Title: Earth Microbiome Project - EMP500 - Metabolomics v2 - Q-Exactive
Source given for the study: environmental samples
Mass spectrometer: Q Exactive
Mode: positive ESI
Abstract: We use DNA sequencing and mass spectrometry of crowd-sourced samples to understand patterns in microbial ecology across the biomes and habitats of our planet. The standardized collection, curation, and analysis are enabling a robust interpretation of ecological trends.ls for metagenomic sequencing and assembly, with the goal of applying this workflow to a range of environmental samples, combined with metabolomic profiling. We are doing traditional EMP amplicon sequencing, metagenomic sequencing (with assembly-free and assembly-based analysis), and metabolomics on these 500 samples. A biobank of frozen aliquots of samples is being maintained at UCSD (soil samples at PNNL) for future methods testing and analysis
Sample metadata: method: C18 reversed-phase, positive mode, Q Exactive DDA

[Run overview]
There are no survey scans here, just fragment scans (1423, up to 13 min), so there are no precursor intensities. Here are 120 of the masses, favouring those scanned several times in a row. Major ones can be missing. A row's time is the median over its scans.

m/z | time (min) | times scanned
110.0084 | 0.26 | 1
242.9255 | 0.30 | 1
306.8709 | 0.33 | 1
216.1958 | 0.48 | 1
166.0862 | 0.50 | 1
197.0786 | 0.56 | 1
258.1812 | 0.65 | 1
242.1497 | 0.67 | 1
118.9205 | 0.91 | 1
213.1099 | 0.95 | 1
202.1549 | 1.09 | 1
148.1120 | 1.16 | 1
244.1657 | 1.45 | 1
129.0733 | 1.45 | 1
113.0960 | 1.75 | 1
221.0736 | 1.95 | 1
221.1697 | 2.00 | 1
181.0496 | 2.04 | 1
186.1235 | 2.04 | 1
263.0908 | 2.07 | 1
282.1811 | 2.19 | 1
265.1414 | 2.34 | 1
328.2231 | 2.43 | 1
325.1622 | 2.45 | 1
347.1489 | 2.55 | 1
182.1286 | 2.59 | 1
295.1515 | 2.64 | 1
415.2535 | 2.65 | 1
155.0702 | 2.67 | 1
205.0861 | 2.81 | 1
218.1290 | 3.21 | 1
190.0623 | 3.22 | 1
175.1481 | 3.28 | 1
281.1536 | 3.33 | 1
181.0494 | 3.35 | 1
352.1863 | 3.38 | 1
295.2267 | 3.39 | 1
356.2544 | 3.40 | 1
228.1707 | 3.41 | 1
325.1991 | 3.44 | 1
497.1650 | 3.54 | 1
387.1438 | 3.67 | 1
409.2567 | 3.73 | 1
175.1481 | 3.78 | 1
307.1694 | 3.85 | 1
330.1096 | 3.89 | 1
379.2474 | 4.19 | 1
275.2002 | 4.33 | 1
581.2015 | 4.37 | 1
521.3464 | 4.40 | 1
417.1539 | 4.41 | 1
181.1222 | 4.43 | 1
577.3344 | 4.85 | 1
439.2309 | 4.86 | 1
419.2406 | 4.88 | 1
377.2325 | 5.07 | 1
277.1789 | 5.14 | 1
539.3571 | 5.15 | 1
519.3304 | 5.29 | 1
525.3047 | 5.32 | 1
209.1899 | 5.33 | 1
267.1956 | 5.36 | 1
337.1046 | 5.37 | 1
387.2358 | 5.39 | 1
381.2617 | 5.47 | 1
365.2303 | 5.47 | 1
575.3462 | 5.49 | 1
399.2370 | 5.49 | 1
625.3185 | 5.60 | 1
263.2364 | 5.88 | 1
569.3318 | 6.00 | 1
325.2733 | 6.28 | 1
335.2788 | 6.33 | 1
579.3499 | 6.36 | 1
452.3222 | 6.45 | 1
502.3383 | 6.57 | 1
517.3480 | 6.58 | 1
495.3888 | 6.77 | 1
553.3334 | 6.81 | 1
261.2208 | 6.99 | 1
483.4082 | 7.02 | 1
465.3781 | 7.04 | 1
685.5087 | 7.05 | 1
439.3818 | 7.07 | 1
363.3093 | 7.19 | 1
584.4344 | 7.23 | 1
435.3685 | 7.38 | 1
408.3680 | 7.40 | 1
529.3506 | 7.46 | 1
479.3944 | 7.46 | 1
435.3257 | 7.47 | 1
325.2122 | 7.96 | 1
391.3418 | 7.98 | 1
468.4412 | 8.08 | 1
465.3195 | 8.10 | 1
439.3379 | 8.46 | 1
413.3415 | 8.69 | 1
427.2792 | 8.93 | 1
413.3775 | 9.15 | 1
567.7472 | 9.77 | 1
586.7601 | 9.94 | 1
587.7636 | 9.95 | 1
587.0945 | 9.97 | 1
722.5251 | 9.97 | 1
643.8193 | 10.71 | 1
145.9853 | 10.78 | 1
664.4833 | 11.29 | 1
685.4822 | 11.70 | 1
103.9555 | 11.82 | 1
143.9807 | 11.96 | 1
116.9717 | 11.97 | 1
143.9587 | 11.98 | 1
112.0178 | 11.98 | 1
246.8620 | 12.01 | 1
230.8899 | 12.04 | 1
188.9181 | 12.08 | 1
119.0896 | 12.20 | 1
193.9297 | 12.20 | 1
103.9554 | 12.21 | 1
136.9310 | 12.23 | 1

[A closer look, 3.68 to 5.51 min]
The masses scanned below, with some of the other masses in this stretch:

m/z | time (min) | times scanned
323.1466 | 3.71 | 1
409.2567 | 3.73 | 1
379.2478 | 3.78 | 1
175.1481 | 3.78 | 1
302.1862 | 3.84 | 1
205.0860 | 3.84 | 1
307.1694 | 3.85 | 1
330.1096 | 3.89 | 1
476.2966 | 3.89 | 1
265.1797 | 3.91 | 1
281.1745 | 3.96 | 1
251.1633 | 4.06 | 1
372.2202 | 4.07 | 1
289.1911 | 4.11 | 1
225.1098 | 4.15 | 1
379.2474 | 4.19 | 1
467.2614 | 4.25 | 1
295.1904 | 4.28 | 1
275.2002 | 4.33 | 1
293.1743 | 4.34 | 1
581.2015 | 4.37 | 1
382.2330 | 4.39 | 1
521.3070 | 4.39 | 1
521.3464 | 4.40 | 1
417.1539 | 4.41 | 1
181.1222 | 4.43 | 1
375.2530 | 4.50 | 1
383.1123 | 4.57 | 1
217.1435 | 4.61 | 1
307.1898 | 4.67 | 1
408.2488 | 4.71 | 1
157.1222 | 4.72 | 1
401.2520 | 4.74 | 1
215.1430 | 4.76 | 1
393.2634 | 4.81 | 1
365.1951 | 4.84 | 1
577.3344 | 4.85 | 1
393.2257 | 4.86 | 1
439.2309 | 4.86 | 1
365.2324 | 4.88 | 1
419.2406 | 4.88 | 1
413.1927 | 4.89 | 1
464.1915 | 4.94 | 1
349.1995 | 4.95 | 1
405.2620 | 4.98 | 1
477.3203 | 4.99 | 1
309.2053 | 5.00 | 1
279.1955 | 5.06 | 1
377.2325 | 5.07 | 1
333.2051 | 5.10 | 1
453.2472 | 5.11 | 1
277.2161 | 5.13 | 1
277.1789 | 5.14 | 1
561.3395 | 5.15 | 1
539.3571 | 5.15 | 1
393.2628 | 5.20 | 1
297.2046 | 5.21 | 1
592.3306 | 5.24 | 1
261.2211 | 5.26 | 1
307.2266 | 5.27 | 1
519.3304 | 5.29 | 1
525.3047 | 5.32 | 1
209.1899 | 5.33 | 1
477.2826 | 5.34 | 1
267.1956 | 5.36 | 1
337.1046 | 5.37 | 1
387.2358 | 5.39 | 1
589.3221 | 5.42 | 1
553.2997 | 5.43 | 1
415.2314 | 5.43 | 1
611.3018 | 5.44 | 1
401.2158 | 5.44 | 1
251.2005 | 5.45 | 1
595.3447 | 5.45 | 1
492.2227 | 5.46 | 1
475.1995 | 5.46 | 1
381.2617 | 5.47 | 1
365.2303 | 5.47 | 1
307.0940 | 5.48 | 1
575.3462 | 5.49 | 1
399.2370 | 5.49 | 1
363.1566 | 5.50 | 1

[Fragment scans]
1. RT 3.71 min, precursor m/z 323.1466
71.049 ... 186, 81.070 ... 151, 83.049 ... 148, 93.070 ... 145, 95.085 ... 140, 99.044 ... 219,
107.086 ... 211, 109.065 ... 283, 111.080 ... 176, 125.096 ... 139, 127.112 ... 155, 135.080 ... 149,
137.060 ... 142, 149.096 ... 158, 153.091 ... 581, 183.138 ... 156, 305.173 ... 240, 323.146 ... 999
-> Composition C15H24NaO6+; not identified further. Another ion of the same compound would help confirm this.
Assigned peaks: 323.146: C15H24NaO6+ (precursor); 183.138: C11H19O2+; 153.091: C9H13O2+; 149.096: C10H13O+; 137.060: C8H9O2+; 135.080: C9H11O+; 127.112: C8H15O+; 125.096: C8H13O+; 111.080: C7H11O+; 109.065: C7H9O+; 107.086: C8H11+; 99.044: C5H7O2+; 95.085: C7H11+; 93.070: C7H9+; 83.049: C5H7O+; 81.070: C6H9+; 71.049: C4H7O+

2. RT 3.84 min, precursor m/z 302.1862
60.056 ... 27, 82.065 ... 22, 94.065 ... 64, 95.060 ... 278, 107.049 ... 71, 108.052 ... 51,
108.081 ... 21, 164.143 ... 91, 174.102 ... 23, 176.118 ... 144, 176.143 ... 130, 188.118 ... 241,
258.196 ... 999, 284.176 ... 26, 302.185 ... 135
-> Formula C17H23N3O2 ([M+H]+), rings plus double bonds: 8. No structure assigned.
Assigned peaks: 302.185: C17H24N3O2+ (precursor); 258.196: C16H24N3+ (CO2 lost); 188.118: C11H14N3+; 176.143: C12H18N+; 176.118: C10H14N3+; 164.143: C11H18N+; 107.049: C7H7O+; 95.060: C5H7N2+; 94.065: C6H8N+

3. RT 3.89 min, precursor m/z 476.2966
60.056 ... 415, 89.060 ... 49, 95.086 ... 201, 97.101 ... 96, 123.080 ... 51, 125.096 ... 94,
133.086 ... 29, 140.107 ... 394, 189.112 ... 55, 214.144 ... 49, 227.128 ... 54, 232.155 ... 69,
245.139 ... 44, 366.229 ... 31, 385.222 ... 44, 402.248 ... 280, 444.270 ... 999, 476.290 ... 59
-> Likely formula C22H41N3O8 ([M+H]+, ion C22H42N3O8+).
Assigned peaks: 444.270: C21H38N3O7+ (CH4O lost); 402.248: C20H36NO7+ (C2H6N2O lost); 385.222: C20H33O7+ (C2H9N3O lost); 232.155: C11H22NO4+; 227.128: C12H19O4+; 214.144: C11H20NO3+; 189.112: C9H17O4+; 140.107: C8H14NO+; 125.096: C8H13O+; 123.080: C8H11O+; 97.101: C7H13+; 95.086: C7H11+; 89.060: C4H9O2+

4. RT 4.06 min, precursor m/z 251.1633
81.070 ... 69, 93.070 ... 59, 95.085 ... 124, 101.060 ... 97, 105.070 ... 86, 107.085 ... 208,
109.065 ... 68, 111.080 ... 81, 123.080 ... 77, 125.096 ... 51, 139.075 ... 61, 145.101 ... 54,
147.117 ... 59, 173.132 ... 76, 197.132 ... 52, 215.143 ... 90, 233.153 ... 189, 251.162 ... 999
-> Level 3: related to the [M+H-H2O]+ ion of 2-Methyl-6-methylidene-9-propan-2-yl-11-oxatricyclo[6.2.1.01,5]undecan-8-ol, C=C1CC2(O)OC3(CC2C(C)C)C(C)CCC13, with +O2 (+31.9898 Da). That gives C15H23O3+. The scaffold is a hypothesis.
Assigned peaks: 251.162: C15H23O3+ (precursor); 233.153: C15H21O2+ (H2O lost); 173.132: C13H17+ (C2H6O3 lost); 147.117: C11H15+; 145.101: C11H13+; 139.075: C8H11O2+; 123.080: C8H11O+; 111.080: C7H11O+; 109.065: C7H9O+; 107.085: C8H11+; 105.070: C8H9+; 101.060: C5H9O2+; 95.085: C7H11+; 93.070: C7H9+; 81.070: C6H9+

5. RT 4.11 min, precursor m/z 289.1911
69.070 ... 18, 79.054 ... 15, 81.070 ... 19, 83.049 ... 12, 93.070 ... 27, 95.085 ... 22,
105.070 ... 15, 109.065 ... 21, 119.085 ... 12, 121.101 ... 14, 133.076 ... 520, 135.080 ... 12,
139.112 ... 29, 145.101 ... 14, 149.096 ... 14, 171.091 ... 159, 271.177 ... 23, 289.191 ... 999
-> Best formula C17H24N2O2 as [M+H]+; not identified further.
Assigned peaks: 289.191: C17H25N2O2+ (precursor); 171.091: C11H11N2+; 139.112: C9H15O+; 133.076: C8H9N2+; 109.065: C7H9O+; 95.085: C7H11+; 93.070: C7H9+

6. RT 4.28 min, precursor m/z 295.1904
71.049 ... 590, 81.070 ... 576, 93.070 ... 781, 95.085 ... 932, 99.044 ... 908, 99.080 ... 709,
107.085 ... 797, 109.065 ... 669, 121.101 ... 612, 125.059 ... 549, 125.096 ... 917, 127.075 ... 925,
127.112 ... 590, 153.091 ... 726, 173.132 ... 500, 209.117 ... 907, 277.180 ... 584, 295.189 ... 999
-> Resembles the [M+H-H2O]+ spectrum of FA 18:3;O2 (m/z 293.2111); the precursor differs by +O -CH2. Ion formula C17H27O4+. The link is tentative.
Assigned peaks: 295.189: C17H27O4+ (precursor); 277.180: C17H25O3+ (H2O lost); 153.091: C9H13O2+; 127.075: C7H11O2+; 125.096: C8H13O+; 125.059: C7H9O2+; 121.101: C9H13+; 109.065: C7H9O+; 107.085: C8H11+; 99.080: C6H11O+; 99.044: C5H7O2+; 95.085: C7H11+; 93.070: C7H9+; 81.070: C6H9+; 71.049: C4H7O+

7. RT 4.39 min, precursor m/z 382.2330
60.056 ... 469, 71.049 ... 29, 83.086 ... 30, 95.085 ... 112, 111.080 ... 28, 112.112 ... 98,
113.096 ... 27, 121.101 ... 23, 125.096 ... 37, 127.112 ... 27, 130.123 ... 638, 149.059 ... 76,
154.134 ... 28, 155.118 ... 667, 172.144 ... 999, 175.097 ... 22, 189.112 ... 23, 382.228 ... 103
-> Ranked ion formulas (unconfirmed): C19H32N3O5+ 0.70. Top candidate: [M+H]+ of C19H31N3O5. Under C19H32N3O5+: assigned ions: 172.144 C8H18N3O+, 155.118 C8H15N2O+, 149.059 C9H9O2+, 130.123 C7H16NO+, 112.112 C7H14N+, 95.085 C7H11+. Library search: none.

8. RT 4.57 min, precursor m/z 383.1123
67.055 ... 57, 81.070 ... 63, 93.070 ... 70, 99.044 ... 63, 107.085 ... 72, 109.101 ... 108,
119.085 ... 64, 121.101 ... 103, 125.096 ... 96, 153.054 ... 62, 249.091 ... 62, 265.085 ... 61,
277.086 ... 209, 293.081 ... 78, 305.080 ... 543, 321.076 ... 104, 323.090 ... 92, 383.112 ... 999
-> Tentative composition C21H19O7+.
Assigned peaks: 383.112: C21H19O7+ (precursor); 321.076: C19H13O5+ (C2H6O2 lost); 305.080: C19H13O4+ (C2H6O3 lost); 293.081: C18H13O4+ (C3H6O3 lost); 277.086: C18H13O3+; 265.085: C17H13O3+; 249.091: C17H13O2+; 153.054: C8H9O3+; 121.101: C9H13+; 119.085: C9H11+; 107.085: C8H11+; 99.044: C5H7O2+; 93.070: C7H9+; 81.070: C6H9+; 67.055: C5H7+

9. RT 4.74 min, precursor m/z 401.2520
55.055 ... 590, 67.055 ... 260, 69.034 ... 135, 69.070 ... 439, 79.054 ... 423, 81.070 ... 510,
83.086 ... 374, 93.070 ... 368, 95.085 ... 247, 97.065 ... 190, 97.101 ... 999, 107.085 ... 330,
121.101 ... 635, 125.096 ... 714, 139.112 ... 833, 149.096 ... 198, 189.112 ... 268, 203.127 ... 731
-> Likely formula C21H36O7 ([M+H]+, ion C21H37O7+).
Structure candidates for C21H36O7 [M+H]+, most likely first: Bonactin, CCC(O)CC1CCC(C(C)C(=O)OC(C)CC2CCC(C(C)C(=O)O)O2)O1 0.10; something else 0.90
Assigned peaks: 203.127: C10H19O4+; 189.112: C9H17O4+; 149.096: C10H13O+; 139.112: C9H15O+; 125.096: C8H13O+; 121.101: C9H13+; 107.085: C8H11+; 97.101: C7H13+; 97.065: C6H9O+; 95.085: C7H11+; 93.070: C7H9+; 83.086: C6H11+; 81.070: C6H9+; 79.054: C6H7+; 69.070: C5H9+; 69.034: C4H5O+; 67.055: C5H7+; 55.055: C4H7+

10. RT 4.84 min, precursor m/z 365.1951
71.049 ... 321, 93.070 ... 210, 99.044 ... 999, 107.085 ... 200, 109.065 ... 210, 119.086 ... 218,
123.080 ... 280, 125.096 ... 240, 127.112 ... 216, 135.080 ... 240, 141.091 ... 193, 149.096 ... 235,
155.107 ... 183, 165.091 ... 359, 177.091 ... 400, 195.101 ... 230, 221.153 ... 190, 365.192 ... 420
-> Composition C20H29O6+; not identified further. Another ion of the same compound would help confirm this.
Assigned peaks: 365.192: C20H29O6+ (precursor); 221.153: C14H21O2+; 195.101: C11H15O3+; 177.091: C11H13O2+; 165.091: C10H13O2+; 155.107: C9H15O2+; 149.096: C10H13O+; 141.091: C8H13O2+; 135.080: C9H11O+; 127.112: C8H15O+; 125.096: C8H13O+; 123.080: C8H11O+; 119.086: C9H11+; 109.065: C7H9O+; 107.085: C8H11+; 99.044: C5H7O2+; 93.070: C7H9+; 71.049: C4H7O+

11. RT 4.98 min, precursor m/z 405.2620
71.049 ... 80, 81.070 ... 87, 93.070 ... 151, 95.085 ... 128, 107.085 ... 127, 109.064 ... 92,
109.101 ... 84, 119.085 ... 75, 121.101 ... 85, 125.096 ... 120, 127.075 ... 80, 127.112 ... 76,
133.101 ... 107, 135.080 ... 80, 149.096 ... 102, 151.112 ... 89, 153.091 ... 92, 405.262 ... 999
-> Composition C24H37O5+; not identified further. Another ion of the same compound would help confirm this.
Assigned peaks: 405.262: C24H37O5+ (precursor); 153.091: C9H13O2+; 151.112: C10H15O+; 149.096: C10H13O+; 135.080: C9H11O+; 133.101: C10H13+; 127.112: C8H15O+; 127.075: C7H11O2+; 125.096: C8H13O+; 121.101: C9H13+; 119.085: C9H11+; 109.101: C8H13+; 109.064: C7H9O+; 107.085: C8H11+; 95.085: C7H11+; 93.070: C7H9+; 81.070: C6H9+; 71.049: C4H7O+

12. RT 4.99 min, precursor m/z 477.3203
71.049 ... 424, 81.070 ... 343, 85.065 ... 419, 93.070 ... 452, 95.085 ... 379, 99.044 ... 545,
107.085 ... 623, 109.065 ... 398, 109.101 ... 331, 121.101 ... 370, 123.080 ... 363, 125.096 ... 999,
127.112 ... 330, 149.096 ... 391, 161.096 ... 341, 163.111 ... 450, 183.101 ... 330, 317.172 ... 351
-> Composition C28H45O6+; not identified further.
Assigned peaks: 183.101: C10H15O3+; 163.111: C11H15O+; 161.096: C11H13O+; 149.096: C10H13O+; 127.112: C8H15O+; 125.096: C8H13O+; 123.080: C8H11O+; 121.101: C9H13+; 109.101: C8H13+; 109.065: C7H9O+; 107.085: C8H11+; 99.044: C5H7O2+; 95.085: C7H11+; 93.070: C7H9+; 85.065: C5H9O+; 81.070: C6H9+; 71.049: C4H7O+

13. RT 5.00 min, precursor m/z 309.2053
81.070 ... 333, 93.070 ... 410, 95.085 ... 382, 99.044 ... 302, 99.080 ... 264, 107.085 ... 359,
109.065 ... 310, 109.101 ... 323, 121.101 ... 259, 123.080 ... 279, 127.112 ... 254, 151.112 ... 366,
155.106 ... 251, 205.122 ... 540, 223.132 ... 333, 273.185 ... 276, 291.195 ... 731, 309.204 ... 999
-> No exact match. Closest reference: FA 18:3;O2 ([M+H-H2O]+ 293.2111), shifted by +15.9949 (+O). Ion formula C18H29O4+. The formula is firmer than the structure.
Assigned peaks: 309.204: C18H29O4+ (precursor); 291.195: C18H27O3+ (H2O lost); 223.132: C13H19O3+ (C5H10O lost); 205.122: C13H17O2+; 151.112: C10H15O+; 123.080: C8H11O+; 121.101: C9H13+; 109.101: C8H13+; 109.065: C7H9O+; 107.085: C8H11+; 99.080: C6H11O+; 99.044: C5H7O2+; 95.085: C7H11+; 93.070: C7H9+; 81.070: C6H9+

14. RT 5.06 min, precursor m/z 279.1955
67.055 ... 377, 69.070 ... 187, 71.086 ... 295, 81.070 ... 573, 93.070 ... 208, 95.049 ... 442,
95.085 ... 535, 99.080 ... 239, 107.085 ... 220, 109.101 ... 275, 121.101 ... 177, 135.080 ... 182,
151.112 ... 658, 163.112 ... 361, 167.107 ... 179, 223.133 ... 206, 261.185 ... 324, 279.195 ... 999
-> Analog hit: FA 18:3;O2 | [M+H-H2O]+ | delta -14.0157 | -CH2. Ion formula C17H27O3+. The link is tentative.
Assigned peaks: 279.195: C17H27O3+ (precursor); 261.185: C17H25O2+ (H2O lost); 223.133: C13H19O3+ (C4H8 lost); 163.112: C11H15O+; 151.112: C10H15O+; 135.080: C9H11O+; 121.101: C9H13+; 109.101: C8H13+; 107.085: C8H11+; 99.080: C6H11O+; 95.085: C7H11+; 95.049: C6H7O+; 93.070: C7H9+; 81.070: C6H9+; 71.086: C5H11+; 69.070: C5H9+; 67.055: C5H7+

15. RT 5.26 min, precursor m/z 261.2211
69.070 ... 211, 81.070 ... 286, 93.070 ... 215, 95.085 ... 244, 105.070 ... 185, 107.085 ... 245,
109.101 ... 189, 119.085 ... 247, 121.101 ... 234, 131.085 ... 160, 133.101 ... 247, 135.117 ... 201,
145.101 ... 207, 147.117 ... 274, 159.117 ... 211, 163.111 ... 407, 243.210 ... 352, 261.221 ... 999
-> Composition C18H29O+; not identified further.
Assigned peaks: 261.221: C18H29O+ (precursor); 243.210: C18H27+ (H2O lost); 163.111: C11H15O+ (C7H14 lost); 159.117: C12H15+; 147.117: C11H15+; 145.101: C11H13+; 135.117: C10H15+; 133.101: C10H13+; 131.085: C10H11+; 121.101: C9H13+; 119.085: C9H11+; 109.101: C8H13+; 107.085: C8H11+; 105.070: C8H9+; 95.085: C7H11+; 93.070: C7H9+; 81.070: C6H9+; 69.070: C5H9+

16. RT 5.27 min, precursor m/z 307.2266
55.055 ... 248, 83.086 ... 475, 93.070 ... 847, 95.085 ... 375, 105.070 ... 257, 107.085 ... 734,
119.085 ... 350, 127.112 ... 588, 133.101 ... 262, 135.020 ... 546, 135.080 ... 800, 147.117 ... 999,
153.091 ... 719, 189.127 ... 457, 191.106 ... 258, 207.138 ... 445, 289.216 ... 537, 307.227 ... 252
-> Likely formula C19H30O3 ([M+H]+, ion C19H31O3+).
Assigned peaks: 307.227: C19H31O3+ (precursor); 289.216: C19H29O2+ (H2O lost); 207.138: C13H19O2+; 191.106: C12H15O2+; 189.127: C13H17O+; 153.091: C9H13O2+; 147.117: C11H15+; 135.080: C9H11O+; 133.101: C10H13+; 127.112: C8H15O+; 119.085: C9H11+; 107.085: C8H11+; 105.070: C8H9+; 95.085: C7H11+; 93.070: C7H9+; 83.086: C6H11+; 55.055: C4H7+

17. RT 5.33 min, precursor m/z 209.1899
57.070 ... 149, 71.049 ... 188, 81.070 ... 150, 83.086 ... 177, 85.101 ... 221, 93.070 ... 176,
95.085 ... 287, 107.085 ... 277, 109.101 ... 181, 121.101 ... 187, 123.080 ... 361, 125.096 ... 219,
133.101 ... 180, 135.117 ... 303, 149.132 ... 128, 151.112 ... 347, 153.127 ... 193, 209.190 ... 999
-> Likely formula C14H24O ([M+H]+, ion C14H25O+).
Assigned peaks: 209.190: C14H25O+ (precursor); 153.127: C10H17O+ (C4H8 lost); 151.112: C10H15O+ (C4H10 lost); 149.132: C11H17+ (C3H8O lost); 135.117: C10H15+ (C4H10O lost); 125.096: C8H13O+ (C6H12 lost); 123.080: C8H11O+ (C6H14 lost); 121.101: C9H13+ (C5H12O lost); 109.101: C8H13+; 107.085: C8H11+; 95.085: C7H11+; 93.070: C7H9+; 85.101: C6H13+; 83.086: C6H11+; 81.070: C6H9+; 71.049: C4H7O+; 57.070: C4H9+

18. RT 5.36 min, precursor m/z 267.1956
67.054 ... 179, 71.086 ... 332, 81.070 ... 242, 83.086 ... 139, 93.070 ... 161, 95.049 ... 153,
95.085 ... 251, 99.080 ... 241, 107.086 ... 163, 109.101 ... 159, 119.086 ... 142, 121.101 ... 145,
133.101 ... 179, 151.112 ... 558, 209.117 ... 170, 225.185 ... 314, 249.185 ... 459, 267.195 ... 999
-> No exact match. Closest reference: FA 18:3;O ([M+H]+ 295.2268), shifted by -28.0313 (-C2H4). Ion C16H27O3+, neutral C16H26O3. Probably C2H4 fewer (chain two carbons shorter); the site is not known. The scaffold is a hypothesis.
Assigned peaks: 267.195: C16H27O3+ (precursor); 249.185: C16H25O2+ (H2O lost); 151.112: C10H15O+; 133.101: C10H13+; 121.101: C9H13+; 119.086: C9H11+; 109.101: C8H13+; 107.086: C8H11+; 99.080: C6H11O+; 95.085: C7H11+; 95.049: C6H7O+; 93.070: C7H9+; 83.086: C6H11+; 81.070: C6H9+; 71.086: C5H11+; 67.054: C5H7+

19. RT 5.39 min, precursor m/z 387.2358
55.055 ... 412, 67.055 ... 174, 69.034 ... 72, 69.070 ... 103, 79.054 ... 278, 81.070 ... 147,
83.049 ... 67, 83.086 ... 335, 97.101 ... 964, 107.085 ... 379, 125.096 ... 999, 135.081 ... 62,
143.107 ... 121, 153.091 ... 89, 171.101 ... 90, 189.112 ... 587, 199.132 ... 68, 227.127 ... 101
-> Composition C20H35O7+; not identified further.
Assigned peaks: 227.127: C12H19O4+; 199.132: C11H19O3+; 189.112: C9H17O4+; 171.101: C9H15O3+; 153.091: C9H13O2+; 143.107: C8H15O2+; 135.081: C9H11O+; 125.096: C8H13O+; 107.085: C8H11+; 97.101: C7H13+; 83.086: C6H11+; 83.049: C5H7O+; 81.070: C6H9+; 79.054: C6H7+; 69.070: C5H9+; 69.034: C4H5O+; 67.055: C5H7+; 55.055: C4H7+

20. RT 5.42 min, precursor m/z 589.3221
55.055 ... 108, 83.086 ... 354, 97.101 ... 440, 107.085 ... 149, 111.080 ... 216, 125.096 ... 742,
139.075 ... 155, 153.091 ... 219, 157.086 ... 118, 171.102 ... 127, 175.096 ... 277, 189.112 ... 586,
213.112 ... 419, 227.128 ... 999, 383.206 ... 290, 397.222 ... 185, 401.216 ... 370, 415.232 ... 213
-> Tentative composition C29H49O12+.
Assigned peaks: 415.232: C21H35O8+; 401.216: C20H33O8+; 397.222: C21H33O7+; 383.206: C20H31O7+; 227.128: C12H19O4+; 213.112: C11H17O4+; 189.112: C9H17O4+; 175.096: C8H15O4+; 171.102: C9H15O3+; 157.086: C8H13O3+; 153.091: C9H13O2+; 139.075: C8H11O2+; 125.096: C8H13O+; 111.080: C7H11O+; 107.085: C8H11+; 97.101: C7H13+; 83.086: C6H11+; 55.055: C4H7+

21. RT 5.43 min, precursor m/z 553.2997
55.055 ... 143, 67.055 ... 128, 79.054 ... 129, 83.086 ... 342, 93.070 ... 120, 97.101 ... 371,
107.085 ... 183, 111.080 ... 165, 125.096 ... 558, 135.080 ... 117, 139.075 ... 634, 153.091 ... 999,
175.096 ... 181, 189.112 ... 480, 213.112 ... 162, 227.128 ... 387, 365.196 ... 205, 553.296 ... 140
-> Tentative composition C29H45O10+. Another ion of the same compound would help confirm this.
Assigned peaks: 553.296: C29H45O10+ (precursor); 365.196: C20H29O6+; 227.128: C12H19O4+; 213.112: C11H17O4+; 189.112: C9H17O4+; 175.096: C8H15O4+; 153.091: C9H13O2+; 139.075: C8H11O2+; 135.080: C9H11O+; 125.096: C8H13O+; 111.080: C7H11O+; 107.085: C8H11+; 97.101: C7H13+; 93.070: C7H9+; 83.086: C6H11+; 79.054: C6H7+; 67.055: C5H7+; 55.055: C4H7+

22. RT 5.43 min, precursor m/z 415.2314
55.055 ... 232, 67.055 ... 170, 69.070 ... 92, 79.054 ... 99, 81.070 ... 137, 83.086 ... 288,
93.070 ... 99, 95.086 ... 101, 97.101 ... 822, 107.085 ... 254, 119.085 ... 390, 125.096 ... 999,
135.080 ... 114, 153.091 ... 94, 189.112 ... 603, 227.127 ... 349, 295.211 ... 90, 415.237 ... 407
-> Composition C21H35O8+; not identified further.
Assigned peaks: 295.211: C14H31O6+; 227.127: C12H19O4+; 189.112: C9H17O4+; 153.091: C9H13O2+; 135.080: C9H11O+; 125.096: C8H13O+; 119.085: C9H11+; 107.085: C8H11+; 97.101: C7H13+; 95.086: C7H11+; 93.070: C7H9+; 83.086: C6H11+; 81.070: C6H9+; 79.054: C6H7+; 69.070: C5H9+; 67.055: C5H7+; 55.055: C4H7+

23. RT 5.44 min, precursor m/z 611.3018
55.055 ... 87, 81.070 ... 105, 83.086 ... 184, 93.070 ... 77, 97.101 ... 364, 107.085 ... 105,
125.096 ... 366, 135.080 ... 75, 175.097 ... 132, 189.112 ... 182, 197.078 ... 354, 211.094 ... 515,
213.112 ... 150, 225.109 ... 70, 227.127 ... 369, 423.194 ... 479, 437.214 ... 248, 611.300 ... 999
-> Low-mass fragments fit 135.080 C9H11O+, 125.096 C8H13O+, 107.085 C8H11+, 97.101 C7H13+, 93.070 C7H9+, 83.086 C6H11+, 81.070 C6H9+, 55.055 C4H7+. No formula scored well. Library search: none.

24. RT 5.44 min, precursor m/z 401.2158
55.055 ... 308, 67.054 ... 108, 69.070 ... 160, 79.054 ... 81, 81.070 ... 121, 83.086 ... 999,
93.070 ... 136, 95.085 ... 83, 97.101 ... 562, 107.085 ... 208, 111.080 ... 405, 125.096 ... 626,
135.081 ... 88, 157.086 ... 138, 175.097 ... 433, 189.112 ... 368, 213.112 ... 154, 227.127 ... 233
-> Ranked ion formulas (unconfirmed): C20H33O8+ 0.83. Top candidate: [M+H]+ of C20H32O8. Under C20H33O8+: peaks explained: 227.127 C12H19O4+, 213.112 C11H17O4+, 189.112 C9H17O4+, 175.097 C8H15O4+, 157.086 C8H13O3+, 135.081 C9H11O+, 125.096 C8H13O+, 111.080 C7H11O+, 107.085 C8H11+, 97.101 C7H13+, 95.085 C7H11+, 93.070 C7H9+, 83.086 C6H11+, 81.070 C6H9+, 79.054 C6H7+, 69.070 C5H9+, 67.054 C5H7+, 55.055 C4H7+. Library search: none.

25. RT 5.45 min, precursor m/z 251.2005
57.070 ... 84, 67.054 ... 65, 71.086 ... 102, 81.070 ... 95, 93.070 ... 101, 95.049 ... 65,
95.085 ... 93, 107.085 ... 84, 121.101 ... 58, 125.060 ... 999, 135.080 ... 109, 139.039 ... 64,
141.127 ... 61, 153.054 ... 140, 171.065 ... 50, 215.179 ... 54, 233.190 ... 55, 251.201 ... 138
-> Composition C16H27O2+; not identified further.
Assigned peaks: 251.201: C16H27O2+ (precursor); 233.190: C16H25O+ (H2O lost); 215.179: C16H23+ (2 H2O lost); 141.127: C9H17O+; 135.080: C9H11O+; 125.060: C7H9O2+; 121.101: C9H13+; 107.085: C8H11+; 95.085: C7H11+; 95.049: C6H7O+; 93.070: C7H9+; 81.070: C6H9+; 71.086: C5H11+; 67.054: C5H7+; 57.070: C4H9+

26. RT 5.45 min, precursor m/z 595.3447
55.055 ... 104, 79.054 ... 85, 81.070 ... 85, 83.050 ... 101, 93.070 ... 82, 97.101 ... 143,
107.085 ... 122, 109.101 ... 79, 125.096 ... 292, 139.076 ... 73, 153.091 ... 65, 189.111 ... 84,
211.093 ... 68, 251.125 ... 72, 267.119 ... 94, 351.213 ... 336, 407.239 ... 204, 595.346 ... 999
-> Likely formula C30H52O10 ([M+Na]+, ion C30H52NaO10+). This scan alone may not settle the call.
Assigned peaks: 595.346: C30H52NaO10+ (precursor); 407.239: C21H36NaO6+; 351.213: C18H32NaO5+; 251.125: C12H20NaO4+; 211.093: C9H16NaO4+; 189.111: C9H17O4+; 153.091: C9H13O2+; 139.076: C8H11O2+; 125.096: C8H13O+; 109.101: C8H13+; 107.085: C8H11+; 97.101: C7H13+; 93.070: C7H9+; 83.050: C5H7O+; 81.070: C6H9+; 79.054: C6H7+; 55.055: C4H7+

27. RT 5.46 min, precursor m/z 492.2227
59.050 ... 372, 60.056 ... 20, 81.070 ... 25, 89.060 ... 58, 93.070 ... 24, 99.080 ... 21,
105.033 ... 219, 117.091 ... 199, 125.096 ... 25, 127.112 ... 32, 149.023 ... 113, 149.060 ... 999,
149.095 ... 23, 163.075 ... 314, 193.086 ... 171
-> Likely formula C25H30O9 ([M+NH4]+, ion C25H34NO9+).
Assigned peaks: 193.086: C11H13O3+; 163.075: C10H11O2+; 149.060: C9H9O2+; 149.023: C8H5O3+; 117.091: C6H13O2+; 105.033: C7H5O+; 89.060: C4H9O2+; 59.050: C3H7O+

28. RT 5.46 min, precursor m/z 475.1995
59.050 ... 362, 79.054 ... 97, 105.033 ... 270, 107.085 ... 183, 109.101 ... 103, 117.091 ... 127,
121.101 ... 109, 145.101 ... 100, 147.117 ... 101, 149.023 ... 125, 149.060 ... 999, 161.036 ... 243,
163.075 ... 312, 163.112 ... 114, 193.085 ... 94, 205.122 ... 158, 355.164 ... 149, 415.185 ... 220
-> Low-mass fragments fit 163.112 C11H15O+, 147.117 C11H15+, 145.101 C11H13+, 121.101 C9H13+, 117.091 C6H13O2+, 109.101 C8H13+, 107.085 C8H11+, 79.054 C6H7+, 59.050 C3H7O+. No formula scored well. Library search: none.

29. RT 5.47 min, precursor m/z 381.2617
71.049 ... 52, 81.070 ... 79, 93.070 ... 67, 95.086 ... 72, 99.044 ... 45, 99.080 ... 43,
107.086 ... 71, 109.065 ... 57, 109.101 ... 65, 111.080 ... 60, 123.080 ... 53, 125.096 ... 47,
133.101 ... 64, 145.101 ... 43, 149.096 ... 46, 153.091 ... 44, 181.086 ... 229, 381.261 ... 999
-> Tentative composition C22H37O5+. Another ion of the same compound would help confirm this.
Assigned peaks: 381.261: C22H37O5+ (precursor); 181.086: C10H13O3+; 153.091: C9H13O2+; 149.096: C10H13O+; 145.101: C11H13+; 133.101: C10H13+; 125.096: C8H13O+; 123.080: C8H11O+; 111.080: C7H11O+; 109.101: C8H13+; 109.065: C7H9O+; 107.086: C8H11+; 99.080: C6H11O+; 99.044: C5H7O2+; 95.086: C7H11+; 93.070: C7H9+; 81.070: C6H9+; 71.049: C4H7O+

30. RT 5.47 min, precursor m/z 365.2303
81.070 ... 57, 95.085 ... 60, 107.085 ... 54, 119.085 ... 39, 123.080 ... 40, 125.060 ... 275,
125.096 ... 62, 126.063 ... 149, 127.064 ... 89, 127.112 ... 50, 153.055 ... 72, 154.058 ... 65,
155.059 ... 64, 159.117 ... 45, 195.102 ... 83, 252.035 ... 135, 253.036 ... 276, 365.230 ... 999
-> Tentative composition C19H34NaO5+. Another ion of the same compound would help confirm this.
Assigned peaks: 365.230: C19H34NaO5+ (precursor); 195.102: C11H15O3+; 159.117: C12H15+; 153.055: C8H9O3+; 127.112: C8H15O+; 125.096: C8H13O+; 125.060: C7H9O2+; 123.080: C8H11O+; 119.085: C9H11+; 107.085: C8H11+; 95.085: C7H11+; 81.070: C6H9+

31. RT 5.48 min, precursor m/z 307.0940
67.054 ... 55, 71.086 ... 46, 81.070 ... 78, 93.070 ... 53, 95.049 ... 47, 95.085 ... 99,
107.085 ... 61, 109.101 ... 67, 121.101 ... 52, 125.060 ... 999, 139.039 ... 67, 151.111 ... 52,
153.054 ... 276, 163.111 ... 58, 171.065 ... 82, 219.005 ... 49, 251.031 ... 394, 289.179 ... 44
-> Likely formula C17H16O4 ([M+Na]+, ion C17H16NaO4+). This scan alone may not settle the call.
Assigned peaks: 251.031: C13H8NaO4+ (C4H8 lost); 171.065: C8H11O4+; 153.054: C8H9O3+; 139.039: C7H7O3+; 125.060: C7H9O2+; 121.101: C9H13+; 107.085: C8H11+; 95.085: C7H11+; 95.049: C6H7O+; 93.070: C7H9+; 81.070: C6H9+; 71.086: C5H11+; 67.054: C5H7+

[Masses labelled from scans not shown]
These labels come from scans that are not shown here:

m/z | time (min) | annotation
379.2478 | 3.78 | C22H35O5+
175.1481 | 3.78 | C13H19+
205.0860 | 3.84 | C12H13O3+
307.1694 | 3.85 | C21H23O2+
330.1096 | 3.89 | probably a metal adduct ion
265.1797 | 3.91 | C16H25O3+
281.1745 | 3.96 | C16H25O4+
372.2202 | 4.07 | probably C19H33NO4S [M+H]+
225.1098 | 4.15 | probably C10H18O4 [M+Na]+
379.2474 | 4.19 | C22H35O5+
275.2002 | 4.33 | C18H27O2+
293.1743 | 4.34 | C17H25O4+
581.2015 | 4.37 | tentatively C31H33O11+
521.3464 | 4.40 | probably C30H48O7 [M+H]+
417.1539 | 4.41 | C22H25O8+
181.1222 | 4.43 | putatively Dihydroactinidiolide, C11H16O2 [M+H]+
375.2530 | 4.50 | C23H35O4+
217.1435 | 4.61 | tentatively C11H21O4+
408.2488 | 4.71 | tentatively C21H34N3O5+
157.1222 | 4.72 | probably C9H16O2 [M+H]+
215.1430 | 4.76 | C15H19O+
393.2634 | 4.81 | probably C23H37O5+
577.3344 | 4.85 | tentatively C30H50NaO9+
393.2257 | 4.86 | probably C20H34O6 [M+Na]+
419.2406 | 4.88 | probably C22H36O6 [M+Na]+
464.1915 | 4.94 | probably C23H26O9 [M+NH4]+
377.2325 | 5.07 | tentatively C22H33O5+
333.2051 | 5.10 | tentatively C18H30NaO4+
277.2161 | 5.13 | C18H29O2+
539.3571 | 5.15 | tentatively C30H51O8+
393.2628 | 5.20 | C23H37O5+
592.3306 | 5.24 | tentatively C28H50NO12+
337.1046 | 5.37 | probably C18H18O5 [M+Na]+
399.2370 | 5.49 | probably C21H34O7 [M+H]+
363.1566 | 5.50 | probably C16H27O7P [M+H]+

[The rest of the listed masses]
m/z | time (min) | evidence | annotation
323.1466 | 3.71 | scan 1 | probably C15H24NaO6+
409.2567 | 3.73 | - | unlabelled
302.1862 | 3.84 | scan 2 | probably C17H23N3O2 [M+H]+
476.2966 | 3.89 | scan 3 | probably C22H41N3O8 [M+H]+
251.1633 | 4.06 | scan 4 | C15H23O3+
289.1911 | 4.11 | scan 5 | probably C17H24N2O2 [M+H]+
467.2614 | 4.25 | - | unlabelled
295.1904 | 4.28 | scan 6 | C17H27O4+
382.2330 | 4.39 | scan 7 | unlabelled
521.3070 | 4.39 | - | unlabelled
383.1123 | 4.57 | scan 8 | tentatively C21H19O7+
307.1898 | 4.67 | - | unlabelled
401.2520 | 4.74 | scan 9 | probably C21H36O7 [M+H]+
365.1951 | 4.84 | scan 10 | probably C20H29O6+
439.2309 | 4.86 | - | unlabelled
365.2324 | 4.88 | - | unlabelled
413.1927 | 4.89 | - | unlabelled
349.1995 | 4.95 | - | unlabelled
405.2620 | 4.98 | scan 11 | probably C24H37O5+
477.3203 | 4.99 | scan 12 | C28H45O6+
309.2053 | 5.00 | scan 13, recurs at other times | C18H29O4+ (perhaps background, or a peak's tail)
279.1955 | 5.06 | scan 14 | C17H27O3+
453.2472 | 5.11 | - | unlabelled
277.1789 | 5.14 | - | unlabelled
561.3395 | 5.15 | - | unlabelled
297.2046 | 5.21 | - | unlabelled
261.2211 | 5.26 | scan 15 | C18H29O+
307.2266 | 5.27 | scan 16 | probably C19H30O3 [M+H]+
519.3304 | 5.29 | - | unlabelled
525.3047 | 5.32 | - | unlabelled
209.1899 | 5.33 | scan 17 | probably C14H24O [M+H]+
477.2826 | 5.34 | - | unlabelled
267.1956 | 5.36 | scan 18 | probably C16H26O3 [M+H]+
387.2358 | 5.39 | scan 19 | C20H35O7+
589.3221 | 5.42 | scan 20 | tentatively C29H49O12+
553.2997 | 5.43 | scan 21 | tentatively C29H45O10+
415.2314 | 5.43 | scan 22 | C21H35O8+
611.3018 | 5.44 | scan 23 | unlabelled
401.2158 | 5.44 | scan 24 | unlabelled
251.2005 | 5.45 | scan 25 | C16H27O2+
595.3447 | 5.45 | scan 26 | probably C30H52O10 [M+Na]+
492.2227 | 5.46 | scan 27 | probably C25H30O9 [M+NH4]+
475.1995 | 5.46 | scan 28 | unlabelled
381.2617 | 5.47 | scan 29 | tentatively C22H37O5+
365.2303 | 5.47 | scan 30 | tentatively C19H34NaO5+
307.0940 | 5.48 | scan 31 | probably C17H16O4 [M+Na]+
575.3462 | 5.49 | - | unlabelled